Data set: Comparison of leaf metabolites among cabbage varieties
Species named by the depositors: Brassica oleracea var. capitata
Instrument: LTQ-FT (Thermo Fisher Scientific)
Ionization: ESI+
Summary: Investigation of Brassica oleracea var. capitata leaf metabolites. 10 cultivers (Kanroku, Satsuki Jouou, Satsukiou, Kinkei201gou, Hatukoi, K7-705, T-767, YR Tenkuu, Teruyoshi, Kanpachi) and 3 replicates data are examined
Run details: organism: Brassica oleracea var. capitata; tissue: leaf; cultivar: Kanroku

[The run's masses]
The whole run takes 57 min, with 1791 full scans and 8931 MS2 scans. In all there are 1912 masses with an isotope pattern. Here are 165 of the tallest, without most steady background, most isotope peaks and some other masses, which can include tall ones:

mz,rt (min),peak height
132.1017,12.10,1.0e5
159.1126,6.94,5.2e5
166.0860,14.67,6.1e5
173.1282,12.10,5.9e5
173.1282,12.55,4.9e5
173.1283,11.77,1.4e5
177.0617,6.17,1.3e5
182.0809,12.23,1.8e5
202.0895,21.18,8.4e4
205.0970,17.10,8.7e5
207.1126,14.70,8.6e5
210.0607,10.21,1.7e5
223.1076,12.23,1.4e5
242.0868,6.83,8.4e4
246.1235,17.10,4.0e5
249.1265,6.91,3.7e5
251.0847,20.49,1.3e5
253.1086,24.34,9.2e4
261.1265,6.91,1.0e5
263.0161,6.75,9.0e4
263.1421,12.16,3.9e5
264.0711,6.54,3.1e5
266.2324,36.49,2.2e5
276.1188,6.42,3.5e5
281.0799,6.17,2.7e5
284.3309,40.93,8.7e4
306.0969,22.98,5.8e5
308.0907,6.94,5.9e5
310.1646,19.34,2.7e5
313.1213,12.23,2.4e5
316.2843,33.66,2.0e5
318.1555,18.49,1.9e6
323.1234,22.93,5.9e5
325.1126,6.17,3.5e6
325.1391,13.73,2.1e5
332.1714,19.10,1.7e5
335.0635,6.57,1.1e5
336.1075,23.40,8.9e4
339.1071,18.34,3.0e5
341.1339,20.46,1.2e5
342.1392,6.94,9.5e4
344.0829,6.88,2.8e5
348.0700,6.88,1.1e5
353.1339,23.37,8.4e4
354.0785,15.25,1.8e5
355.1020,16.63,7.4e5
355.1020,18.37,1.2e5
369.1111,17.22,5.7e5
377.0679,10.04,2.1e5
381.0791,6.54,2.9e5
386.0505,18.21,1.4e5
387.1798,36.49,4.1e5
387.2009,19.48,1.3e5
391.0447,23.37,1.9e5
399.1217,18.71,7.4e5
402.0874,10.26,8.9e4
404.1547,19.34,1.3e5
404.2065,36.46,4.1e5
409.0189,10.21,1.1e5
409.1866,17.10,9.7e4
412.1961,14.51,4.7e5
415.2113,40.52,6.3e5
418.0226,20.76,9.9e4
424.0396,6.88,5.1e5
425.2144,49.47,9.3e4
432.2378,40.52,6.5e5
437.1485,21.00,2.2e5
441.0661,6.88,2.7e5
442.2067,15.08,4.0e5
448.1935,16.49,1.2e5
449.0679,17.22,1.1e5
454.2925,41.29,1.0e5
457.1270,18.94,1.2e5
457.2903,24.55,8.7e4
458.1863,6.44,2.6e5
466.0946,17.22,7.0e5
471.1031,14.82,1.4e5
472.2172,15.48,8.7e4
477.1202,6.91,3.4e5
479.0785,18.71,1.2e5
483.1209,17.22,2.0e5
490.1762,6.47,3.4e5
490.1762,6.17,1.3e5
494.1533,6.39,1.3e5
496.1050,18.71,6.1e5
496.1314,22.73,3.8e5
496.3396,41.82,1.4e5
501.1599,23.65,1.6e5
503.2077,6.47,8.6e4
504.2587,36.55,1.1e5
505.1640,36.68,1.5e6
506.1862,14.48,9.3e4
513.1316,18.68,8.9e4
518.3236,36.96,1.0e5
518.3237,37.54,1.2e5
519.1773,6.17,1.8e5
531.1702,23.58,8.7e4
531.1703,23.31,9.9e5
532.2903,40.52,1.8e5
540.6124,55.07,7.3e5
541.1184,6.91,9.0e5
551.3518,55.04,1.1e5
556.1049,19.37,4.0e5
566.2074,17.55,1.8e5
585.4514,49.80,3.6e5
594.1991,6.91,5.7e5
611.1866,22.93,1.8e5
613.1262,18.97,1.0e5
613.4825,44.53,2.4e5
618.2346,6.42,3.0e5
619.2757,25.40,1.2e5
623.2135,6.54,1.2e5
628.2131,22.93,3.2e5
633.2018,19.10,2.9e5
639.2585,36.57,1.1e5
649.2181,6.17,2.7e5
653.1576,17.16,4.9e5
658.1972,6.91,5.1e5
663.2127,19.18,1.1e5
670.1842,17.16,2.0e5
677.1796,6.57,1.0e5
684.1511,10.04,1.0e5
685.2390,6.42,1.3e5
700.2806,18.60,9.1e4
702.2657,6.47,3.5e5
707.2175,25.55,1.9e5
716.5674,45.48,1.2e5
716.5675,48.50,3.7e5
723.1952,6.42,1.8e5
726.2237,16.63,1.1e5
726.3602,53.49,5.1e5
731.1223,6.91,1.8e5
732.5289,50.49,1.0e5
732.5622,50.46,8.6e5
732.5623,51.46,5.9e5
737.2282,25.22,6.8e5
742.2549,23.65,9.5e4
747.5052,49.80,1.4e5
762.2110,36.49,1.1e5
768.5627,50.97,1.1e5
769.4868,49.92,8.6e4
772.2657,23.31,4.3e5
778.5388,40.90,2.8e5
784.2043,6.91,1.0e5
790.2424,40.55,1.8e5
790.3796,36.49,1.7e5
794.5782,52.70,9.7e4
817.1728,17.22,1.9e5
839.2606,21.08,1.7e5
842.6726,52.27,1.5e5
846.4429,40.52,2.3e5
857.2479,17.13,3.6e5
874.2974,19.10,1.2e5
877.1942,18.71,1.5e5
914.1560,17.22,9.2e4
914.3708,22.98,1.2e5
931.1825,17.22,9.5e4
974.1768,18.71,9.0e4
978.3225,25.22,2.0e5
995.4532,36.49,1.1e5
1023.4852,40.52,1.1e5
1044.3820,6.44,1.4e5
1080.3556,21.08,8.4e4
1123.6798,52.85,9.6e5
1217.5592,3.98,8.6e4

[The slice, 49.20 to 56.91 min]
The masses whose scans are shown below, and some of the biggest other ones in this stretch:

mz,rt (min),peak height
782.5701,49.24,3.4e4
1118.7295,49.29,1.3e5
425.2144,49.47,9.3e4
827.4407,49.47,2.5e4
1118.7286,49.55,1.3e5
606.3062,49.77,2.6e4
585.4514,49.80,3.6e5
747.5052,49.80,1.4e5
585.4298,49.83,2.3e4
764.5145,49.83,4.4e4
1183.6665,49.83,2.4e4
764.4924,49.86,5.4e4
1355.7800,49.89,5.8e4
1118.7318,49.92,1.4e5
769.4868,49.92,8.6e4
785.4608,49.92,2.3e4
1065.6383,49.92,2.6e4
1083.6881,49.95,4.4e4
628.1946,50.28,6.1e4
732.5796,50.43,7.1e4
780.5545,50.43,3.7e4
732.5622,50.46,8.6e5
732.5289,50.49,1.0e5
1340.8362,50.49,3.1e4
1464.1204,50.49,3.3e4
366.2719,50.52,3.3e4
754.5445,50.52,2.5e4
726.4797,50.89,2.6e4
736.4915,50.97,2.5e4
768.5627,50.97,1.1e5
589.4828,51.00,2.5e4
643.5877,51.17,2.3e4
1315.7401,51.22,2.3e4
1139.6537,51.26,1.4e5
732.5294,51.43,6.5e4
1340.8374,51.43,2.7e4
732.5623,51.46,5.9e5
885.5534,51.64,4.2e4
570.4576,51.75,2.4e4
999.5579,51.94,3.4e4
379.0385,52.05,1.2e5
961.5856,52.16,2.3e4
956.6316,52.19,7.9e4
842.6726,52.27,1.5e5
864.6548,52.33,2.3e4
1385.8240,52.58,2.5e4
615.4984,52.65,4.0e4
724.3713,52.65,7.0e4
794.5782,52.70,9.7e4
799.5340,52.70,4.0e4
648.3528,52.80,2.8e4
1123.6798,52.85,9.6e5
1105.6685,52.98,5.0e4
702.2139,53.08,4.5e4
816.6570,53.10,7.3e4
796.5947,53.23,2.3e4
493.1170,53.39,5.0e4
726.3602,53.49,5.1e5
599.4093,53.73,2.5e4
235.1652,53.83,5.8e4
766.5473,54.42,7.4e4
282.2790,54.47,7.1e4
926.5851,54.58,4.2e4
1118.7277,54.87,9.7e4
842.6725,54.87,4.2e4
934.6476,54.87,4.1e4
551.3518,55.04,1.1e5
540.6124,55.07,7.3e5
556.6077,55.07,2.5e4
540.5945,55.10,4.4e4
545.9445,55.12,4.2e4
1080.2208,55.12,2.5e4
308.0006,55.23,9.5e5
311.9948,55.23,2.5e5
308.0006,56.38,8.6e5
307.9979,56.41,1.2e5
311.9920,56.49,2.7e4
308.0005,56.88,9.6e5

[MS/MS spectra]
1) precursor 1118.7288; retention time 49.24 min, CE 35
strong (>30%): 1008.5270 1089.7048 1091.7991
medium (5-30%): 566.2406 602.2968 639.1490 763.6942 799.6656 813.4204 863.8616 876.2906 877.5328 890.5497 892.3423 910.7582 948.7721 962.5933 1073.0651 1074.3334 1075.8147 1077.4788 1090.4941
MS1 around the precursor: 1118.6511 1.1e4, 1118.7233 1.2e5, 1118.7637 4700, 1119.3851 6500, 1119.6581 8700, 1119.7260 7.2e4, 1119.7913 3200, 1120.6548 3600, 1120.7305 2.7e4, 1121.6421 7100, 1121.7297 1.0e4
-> Ion formula probably C60H96N9O11+. Another ion of the same compound would help confirm this. Much of the strong signal is not assigned to this ion.

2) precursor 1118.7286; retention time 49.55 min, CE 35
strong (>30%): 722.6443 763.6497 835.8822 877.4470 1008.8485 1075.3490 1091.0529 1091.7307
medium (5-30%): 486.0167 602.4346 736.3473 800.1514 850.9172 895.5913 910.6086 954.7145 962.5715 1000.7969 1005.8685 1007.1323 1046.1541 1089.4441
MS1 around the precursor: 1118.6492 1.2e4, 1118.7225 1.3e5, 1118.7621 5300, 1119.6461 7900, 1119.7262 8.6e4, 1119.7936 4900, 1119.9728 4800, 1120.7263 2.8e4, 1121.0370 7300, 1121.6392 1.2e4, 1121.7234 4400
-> Ion formula probably C60H96N9O11+. Another ion of the same compound would help confirm this. Much of the strong signal is not assigned to this ion.

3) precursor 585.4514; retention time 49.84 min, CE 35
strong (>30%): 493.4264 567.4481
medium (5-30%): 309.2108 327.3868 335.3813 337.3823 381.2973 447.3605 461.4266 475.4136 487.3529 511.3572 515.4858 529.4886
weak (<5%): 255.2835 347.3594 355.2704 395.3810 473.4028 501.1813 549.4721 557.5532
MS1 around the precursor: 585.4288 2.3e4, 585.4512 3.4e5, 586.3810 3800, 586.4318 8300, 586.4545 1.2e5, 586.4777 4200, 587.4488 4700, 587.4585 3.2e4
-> Ion formula probably C37H61O5+.

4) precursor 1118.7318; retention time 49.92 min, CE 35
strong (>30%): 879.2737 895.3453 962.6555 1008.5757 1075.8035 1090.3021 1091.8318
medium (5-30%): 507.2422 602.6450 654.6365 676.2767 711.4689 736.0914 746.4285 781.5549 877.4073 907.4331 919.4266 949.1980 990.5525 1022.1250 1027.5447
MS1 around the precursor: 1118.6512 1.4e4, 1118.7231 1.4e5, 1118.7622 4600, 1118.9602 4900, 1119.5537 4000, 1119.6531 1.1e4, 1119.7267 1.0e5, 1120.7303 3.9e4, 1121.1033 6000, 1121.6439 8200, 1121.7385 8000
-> Ion formula probably C60H96N9O11+. Another ion of the same compound would help confirm this. Much of the strong signal is not assigned to this ion.

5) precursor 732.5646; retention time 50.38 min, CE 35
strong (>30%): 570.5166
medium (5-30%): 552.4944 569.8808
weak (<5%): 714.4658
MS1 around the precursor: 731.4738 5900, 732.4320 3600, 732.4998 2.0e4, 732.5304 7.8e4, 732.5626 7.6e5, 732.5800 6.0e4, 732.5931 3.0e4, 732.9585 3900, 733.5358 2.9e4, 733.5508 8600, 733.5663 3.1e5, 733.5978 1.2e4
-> Ion formula probably C40H78NO10+.
Assigned peaks:
  552.4944: C34H66NO4+

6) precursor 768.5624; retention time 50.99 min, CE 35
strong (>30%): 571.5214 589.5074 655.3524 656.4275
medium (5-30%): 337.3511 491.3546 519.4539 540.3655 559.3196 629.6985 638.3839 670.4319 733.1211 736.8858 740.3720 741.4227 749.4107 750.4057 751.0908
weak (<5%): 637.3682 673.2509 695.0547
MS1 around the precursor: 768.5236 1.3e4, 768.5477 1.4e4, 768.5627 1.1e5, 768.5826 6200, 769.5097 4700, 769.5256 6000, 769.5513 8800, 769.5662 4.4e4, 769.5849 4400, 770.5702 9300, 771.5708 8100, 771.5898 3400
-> Ion formula probably C43H78NO10+. Much of the strong signal is not assigned to this ion.

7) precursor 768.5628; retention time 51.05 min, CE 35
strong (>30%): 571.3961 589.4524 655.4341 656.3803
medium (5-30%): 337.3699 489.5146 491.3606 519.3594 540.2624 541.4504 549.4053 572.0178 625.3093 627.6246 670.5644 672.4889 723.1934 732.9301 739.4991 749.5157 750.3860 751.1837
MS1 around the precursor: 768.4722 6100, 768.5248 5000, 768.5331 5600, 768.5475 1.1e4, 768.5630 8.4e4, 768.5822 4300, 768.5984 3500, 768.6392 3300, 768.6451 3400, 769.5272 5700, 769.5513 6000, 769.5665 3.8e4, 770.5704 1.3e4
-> A weak lead: HexCer 37:4;O4, C43H77NO10, [M+H]+. This scan alone may not settle the call.
Assigned peaks:
  672.4889: C40H66NO7+
  670.5644: C39H76NO7+ loss of C4H2O3
  541.4504: C32H61O6+

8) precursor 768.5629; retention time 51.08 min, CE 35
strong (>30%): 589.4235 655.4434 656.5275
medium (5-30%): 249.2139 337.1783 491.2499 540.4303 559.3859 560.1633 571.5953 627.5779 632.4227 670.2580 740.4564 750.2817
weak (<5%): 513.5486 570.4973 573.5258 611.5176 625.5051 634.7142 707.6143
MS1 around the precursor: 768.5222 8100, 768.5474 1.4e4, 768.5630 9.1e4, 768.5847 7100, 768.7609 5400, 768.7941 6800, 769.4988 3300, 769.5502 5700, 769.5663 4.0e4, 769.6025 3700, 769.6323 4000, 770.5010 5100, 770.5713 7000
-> A weak lead: HexCer 37:4;O4, C43H77NO10, [M+H]+. This scan alone may not settle the call.
Assigned peaks:
  656.5275: C41H70NO5+
  655.4434: C36H63O10+
  625.5051: C37H69O7+
  573.5258: C38H69O3+
  559.3859: C30H55O9+
  540.4303: C31H58NO6+
  337.1783: C22H25O3+

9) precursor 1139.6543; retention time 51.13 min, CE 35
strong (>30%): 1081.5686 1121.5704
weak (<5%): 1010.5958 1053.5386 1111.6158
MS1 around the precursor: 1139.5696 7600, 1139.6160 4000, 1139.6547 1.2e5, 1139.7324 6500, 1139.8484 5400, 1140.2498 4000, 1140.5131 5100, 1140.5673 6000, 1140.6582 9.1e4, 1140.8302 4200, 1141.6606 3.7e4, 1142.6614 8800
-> Likely Aureobasidin A, CCC(C)C1NC(=O)C2CCCN2C(=O)C(Cc2ccccc2)N(C)C(=O)C(Cc2ccccc2)NC(=O)C(C(C)C)N(C)C(=O)C(C(C)CC)OC(=O)C(C(C)(C)O)N(C)C(=O)C(CC(C)C)NC(=O)C(C(C)C)N(C)C1=O or a close isomer (C60H92N8O11, [M+K]+). Another ion of the same compound would help confirm this.
Assigned peaks:
  1081.5686: C56H82KN8O11+ loss of C4H10

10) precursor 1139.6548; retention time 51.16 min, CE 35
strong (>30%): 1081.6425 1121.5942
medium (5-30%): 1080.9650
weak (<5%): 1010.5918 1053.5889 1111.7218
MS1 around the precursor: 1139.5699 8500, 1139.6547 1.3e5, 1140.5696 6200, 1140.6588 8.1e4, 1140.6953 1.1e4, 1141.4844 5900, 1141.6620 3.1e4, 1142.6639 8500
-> Likely Aureobasidin A, CCC(C)C1NC(=O)C2CCCN2C(=O)C(Cc2ccccc2)N(C)C(=O)C(Cc2ccccc2)NC(=O)C(C(C)C)N(C)C(=O)C(C(C)CC)OC(=O)C(C(C)(C)O)N(C)C(=O)C(CC(C)C)NC(=O)C(C(C)C)N(C)C1=O or a close isomer (C60H92N8O11, [M+K]+). Another ion of the same compound would help confirm this.

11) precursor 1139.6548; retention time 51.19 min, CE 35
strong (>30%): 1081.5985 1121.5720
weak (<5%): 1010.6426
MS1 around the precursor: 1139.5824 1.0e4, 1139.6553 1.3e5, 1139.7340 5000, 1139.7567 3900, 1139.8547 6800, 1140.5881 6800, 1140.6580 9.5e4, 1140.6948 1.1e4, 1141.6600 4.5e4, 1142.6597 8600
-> Likely Aureobasidin A, CCC(C)C1NC(=O)C2CCCN2C(=O)C(Cc2ccccc2)N(C)C(=O)C(Cc2ccccc2)NC(=O)C(C(C)C)N(C)C(=O)C(C(C)CC)OC(=O)C(C(C)(C)O)N(C)C(=O)C(CC(C)C)NC(=O)C(C(C)C)N(C)C1=O or a close isomer (C60H92N8O11, [M+K]+). Another ion of the same compound would help confirm this.
Assigned peaks:
  1081.5985: C58H86KN6O11+ loss of C2H6N2

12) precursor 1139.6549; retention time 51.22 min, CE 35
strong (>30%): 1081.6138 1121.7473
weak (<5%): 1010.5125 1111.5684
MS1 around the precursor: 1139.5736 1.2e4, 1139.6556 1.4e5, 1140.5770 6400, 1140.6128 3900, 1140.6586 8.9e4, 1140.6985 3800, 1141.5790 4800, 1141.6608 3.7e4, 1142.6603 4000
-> Likely Aureobasidin A, CCC(C)C1NC(=O)C2CCCN2C(=O)C(Cc2ccccc2)N(C)C(=O)C(Cc2ccccc2)NC(=O)C(C(C)C)N(C)C(=O)C(C(C)CC)OC(=O)C(C(C)(C)O)N(C)C(=O)C(CC(C)C)NC(=O)C(C(C)C)N(C)C1=O or a close isomer (C60H92N8O11, [M+K]+). Another ion of the same compound would help confirm this.

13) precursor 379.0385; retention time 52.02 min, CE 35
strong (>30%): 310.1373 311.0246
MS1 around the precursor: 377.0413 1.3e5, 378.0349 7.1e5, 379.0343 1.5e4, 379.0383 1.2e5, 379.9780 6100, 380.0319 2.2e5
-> Reads as inorganic or metal-containing ion. This scan alone may not settle the call.

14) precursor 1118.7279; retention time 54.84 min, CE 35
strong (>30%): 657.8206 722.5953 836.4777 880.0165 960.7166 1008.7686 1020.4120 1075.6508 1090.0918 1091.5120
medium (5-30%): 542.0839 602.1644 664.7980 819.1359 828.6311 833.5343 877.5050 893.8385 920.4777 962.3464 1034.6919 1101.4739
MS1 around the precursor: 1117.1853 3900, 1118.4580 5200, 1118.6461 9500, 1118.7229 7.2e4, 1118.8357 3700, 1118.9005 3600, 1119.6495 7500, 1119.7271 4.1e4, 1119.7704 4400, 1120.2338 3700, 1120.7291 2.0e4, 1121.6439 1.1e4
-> Ion formula probably C60H96N9O11+. Another ion of the same compound would help confirm this. Much of the strong signal is not assigned to this ion.

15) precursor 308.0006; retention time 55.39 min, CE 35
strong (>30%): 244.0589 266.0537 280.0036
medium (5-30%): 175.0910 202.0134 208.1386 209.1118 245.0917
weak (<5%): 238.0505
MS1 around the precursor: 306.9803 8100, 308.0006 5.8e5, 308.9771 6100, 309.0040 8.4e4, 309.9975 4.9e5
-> Reads as inorganic or metal-containing ion. This scan alone may not settle the call.

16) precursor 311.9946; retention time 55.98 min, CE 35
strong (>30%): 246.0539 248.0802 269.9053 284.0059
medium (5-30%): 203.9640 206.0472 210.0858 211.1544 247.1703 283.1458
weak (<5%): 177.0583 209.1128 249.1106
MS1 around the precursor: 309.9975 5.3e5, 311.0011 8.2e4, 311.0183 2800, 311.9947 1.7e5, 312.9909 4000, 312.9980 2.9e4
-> Reads as inorganic or metal-containing ion. This scan alone may not settle the call.

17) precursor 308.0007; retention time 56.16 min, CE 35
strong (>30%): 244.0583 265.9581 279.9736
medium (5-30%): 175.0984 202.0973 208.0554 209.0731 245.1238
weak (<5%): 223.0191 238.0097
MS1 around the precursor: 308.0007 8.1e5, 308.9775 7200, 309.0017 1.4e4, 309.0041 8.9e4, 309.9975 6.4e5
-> Reads as inorganic or metal-containing ion. This scan alone may not settle the call.

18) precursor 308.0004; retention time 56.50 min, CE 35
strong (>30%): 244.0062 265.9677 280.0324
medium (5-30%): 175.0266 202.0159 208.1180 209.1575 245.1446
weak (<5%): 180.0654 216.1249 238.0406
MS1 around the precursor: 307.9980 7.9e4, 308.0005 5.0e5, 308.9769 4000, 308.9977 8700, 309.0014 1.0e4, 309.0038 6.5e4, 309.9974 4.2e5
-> Reads as inorganic or metal-containing ion. This scan alone may not settle the call.

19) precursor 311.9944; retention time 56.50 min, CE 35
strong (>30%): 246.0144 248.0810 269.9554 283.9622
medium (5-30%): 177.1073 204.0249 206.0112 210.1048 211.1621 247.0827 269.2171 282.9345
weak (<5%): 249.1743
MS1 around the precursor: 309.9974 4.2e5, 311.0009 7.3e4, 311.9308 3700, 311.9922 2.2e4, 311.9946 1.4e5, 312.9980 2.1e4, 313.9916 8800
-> Reads as inorganic or metal-containing ion. This scan alone may not settle the call.

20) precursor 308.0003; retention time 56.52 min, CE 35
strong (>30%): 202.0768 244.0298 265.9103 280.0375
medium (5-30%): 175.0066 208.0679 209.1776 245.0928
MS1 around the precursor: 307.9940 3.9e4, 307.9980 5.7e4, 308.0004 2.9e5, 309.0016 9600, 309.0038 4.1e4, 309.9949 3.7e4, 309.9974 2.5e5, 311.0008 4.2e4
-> Reads as inorganic or metal-containing ion. This scan alone may not settle the call.

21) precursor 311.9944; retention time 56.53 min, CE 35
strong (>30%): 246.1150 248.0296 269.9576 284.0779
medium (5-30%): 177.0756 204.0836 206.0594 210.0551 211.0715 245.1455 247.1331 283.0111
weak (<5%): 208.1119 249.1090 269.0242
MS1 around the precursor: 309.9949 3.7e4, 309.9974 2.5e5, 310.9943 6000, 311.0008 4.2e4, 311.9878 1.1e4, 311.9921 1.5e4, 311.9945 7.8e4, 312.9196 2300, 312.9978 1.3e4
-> Reads as inorganic or metal-containing ion. This scan alone may not settle the call.

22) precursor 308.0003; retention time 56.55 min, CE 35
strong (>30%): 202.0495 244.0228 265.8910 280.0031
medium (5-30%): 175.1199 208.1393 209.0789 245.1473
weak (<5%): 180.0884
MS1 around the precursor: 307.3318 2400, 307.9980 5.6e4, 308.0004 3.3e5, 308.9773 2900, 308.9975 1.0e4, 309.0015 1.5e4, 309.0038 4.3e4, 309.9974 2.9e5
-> Reads as inorganic or metal-containing ion. This scan alone may not settle the call.

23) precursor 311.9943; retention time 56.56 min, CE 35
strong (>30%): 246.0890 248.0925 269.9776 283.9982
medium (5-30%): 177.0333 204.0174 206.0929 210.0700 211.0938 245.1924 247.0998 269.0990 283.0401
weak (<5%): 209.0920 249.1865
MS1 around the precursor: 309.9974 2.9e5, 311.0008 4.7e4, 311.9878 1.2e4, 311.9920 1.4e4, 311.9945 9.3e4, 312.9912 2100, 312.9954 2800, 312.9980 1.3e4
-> Reads as inorganic or metal-containing ion. This scan alone may not settle the call.

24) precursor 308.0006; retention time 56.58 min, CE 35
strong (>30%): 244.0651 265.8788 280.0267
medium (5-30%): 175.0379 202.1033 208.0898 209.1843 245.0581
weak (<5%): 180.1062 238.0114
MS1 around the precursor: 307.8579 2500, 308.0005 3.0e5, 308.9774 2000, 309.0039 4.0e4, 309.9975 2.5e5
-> Reads as inorganic or metal-containing ion. This scan alone may not settle the call.

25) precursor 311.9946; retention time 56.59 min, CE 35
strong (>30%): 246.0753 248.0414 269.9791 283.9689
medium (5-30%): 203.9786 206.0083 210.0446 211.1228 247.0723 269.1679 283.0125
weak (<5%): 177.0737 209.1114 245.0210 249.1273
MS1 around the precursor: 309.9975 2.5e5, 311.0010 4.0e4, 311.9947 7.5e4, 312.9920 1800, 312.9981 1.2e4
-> Reads as inorganic or metal-containing ion. This scan alone may not settle the call.

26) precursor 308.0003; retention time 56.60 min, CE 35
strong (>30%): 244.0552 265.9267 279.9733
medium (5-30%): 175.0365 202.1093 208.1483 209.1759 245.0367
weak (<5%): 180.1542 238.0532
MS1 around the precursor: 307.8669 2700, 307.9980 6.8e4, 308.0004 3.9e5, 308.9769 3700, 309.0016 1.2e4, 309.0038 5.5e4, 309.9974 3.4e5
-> Reads as inorganic or metal-containing ion.

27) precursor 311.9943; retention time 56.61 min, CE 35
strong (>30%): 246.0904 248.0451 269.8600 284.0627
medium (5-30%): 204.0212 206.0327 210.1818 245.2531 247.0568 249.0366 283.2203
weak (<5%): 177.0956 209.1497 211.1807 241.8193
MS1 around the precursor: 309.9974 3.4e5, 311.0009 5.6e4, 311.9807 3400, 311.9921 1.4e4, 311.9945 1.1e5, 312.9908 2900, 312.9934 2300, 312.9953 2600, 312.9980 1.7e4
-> Reads as inorganic or metal-containing ion. This scan alone may not settle the call.

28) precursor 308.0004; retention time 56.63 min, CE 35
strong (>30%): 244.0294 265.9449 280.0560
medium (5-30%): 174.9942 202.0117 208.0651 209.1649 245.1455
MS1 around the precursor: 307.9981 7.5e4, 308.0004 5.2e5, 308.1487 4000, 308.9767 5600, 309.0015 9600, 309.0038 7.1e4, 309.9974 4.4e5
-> Reads as inorganic or metal-containing ion. This scan alone may not settle the call.

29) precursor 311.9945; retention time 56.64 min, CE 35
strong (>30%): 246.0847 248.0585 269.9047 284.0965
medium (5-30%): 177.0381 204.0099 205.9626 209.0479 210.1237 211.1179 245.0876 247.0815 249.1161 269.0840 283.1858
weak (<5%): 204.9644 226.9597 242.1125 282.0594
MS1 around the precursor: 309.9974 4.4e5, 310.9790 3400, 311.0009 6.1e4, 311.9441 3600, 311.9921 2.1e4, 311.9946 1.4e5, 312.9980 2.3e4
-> Reads as inorganic or metal-containing ion. This scan alone may not settle the call.

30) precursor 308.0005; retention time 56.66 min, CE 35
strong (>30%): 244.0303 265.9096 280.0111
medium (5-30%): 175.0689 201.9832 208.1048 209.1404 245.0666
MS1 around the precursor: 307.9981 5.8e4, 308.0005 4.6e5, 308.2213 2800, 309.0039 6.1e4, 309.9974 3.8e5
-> Reads as inorganic or metal-containing ion. This scan alone may not settle the call.

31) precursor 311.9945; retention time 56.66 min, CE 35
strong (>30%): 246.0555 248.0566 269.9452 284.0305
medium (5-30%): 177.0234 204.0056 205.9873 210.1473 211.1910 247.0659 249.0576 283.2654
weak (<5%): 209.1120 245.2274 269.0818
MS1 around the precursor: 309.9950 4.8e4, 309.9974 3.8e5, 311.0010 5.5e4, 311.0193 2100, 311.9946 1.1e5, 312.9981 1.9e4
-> Reads as inorganic or metal-containing ion. This scan alone may not settle the call.

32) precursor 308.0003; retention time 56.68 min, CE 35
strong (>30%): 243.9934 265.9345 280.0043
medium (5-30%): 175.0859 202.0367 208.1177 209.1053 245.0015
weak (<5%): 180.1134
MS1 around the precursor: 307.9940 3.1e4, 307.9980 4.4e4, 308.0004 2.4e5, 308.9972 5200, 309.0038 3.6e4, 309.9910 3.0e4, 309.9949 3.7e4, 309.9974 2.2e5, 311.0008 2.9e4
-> Reads as inorganic or metal-containing ion. This scan alone may not settle the call.

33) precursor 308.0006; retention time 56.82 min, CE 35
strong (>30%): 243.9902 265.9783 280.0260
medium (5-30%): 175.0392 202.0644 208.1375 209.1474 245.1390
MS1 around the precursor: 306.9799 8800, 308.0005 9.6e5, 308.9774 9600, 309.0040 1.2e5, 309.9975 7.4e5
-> Reads as inorganic or metal-containing ion. This scan alone may not settle the call.

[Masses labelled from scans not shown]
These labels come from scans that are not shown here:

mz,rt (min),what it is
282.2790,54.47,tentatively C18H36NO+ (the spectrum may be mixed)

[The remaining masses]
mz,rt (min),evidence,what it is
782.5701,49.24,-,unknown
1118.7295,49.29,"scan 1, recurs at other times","tentatively C60H96N9O11+ (the spectrum may be mixed) (perhaps background, or a peak's tail)"
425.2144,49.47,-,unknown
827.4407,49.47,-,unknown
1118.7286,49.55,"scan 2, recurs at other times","tentatively C60H96N9O11+ (the spectrum may be mixed) (perhaps background, or a peak's tail)"
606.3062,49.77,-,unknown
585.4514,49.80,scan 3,tentatively C37H61O5+
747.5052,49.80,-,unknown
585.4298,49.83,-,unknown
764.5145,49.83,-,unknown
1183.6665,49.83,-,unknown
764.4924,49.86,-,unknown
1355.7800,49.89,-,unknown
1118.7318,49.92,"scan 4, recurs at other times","tentatively C60H96N9O11+ (the spectrum may be mixed) (perhaps background, or a peak's tail)"
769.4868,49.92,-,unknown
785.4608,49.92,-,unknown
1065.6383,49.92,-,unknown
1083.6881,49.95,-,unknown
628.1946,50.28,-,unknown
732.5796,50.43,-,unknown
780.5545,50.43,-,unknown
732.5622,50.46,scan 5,"tentatively C40H78NO10+, which with 754.5445 and 1464.1204 fits [M+H]+ of C40H77NO10"
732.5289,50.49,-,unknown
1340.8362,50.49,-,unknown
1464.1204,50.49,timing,probably [2M+H]+ of the molecule that gives 732.5622 (tentatively C40H77NO10)
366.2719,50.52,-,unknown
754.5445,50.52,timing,probably [M+Na]+ of the molecule that gives 732.5622 (tentatively C40H77NO10)
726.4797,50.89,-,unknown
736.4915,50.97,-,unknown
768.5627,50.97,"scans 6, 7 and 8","tentatively HexCer 37:4;O4, C43H77NO10 [M+H]+"
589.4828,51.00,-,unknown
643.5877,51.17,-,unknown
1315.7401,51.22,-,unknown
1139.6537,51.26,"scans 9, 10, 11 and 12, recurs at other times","likely Aureobasidin A or an isomer, C60H92N8O11 [M+K]+ (perhaps background, or a peak's tail)"
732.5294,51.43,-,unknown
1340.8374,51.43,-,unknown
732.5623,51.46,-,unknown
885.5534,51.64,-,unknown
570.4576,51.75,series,"probably a PEG-type polymer or detergent, one of a series with steps of C2H4O"
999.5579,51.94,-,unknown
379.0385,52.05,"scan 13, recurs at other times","probably an inorganic or metal-containing ion (perhaps background, or a peak's tail)"
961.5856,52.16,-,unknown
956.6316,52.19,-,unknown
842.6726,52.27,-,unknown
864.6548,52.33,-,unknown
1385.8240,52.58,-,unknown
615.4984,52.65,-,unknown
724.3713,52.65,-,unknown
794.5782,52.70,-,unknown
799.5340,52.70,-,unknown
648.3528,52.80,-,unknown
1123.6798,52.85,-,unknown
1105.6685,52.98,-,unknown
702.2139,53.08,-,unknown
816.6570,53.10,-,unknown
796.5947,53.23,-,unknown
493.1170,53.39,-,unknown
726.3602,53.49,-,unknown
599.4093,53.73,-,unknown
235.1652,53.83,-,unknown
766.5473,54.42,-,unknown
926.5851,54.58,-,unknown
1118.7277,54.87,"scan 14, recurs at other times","tentatively C60H96N9O11+ (the spectrum may be mixed) (perhaps background, or a peak's tail)"
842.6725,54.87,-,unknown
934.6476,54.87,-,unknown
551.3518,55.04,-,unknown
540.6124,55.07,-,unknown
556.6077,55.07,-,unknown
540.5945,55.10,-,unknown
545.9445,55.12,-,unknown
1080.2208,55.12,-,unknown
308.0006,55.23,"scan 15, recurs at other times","probably an inorganic or metal-containing ion (perhaps background, or a peak's tail)"
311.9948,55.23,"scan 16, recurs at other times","probably an inorganic or metal-containing ion (perhaps background, or a peak's tail)"
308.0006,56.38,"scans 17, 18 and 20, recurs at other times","probably an inorganic or metal-containing ion (perhaps background, or a peak's tail)"
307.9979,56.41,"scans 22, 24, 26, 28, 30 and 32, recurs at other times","probably an inorganic or metal-containing ion (perhaps background, or a peak's tail)"
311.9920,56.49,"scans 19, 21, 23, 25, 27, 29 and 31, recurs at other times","probably an inorganic or metal-containing ion (perhaps background, or a peak's tail)"
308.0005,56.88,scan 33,probably an inorganic or metal-containing ion

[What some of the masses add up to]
- At 50.46 min, 3 masses probably come from one molecule, C40H77NO10: 732.5622 [M+H]+, 754.5445 [M+Na]+ and 1464.1204 [2M+H]+.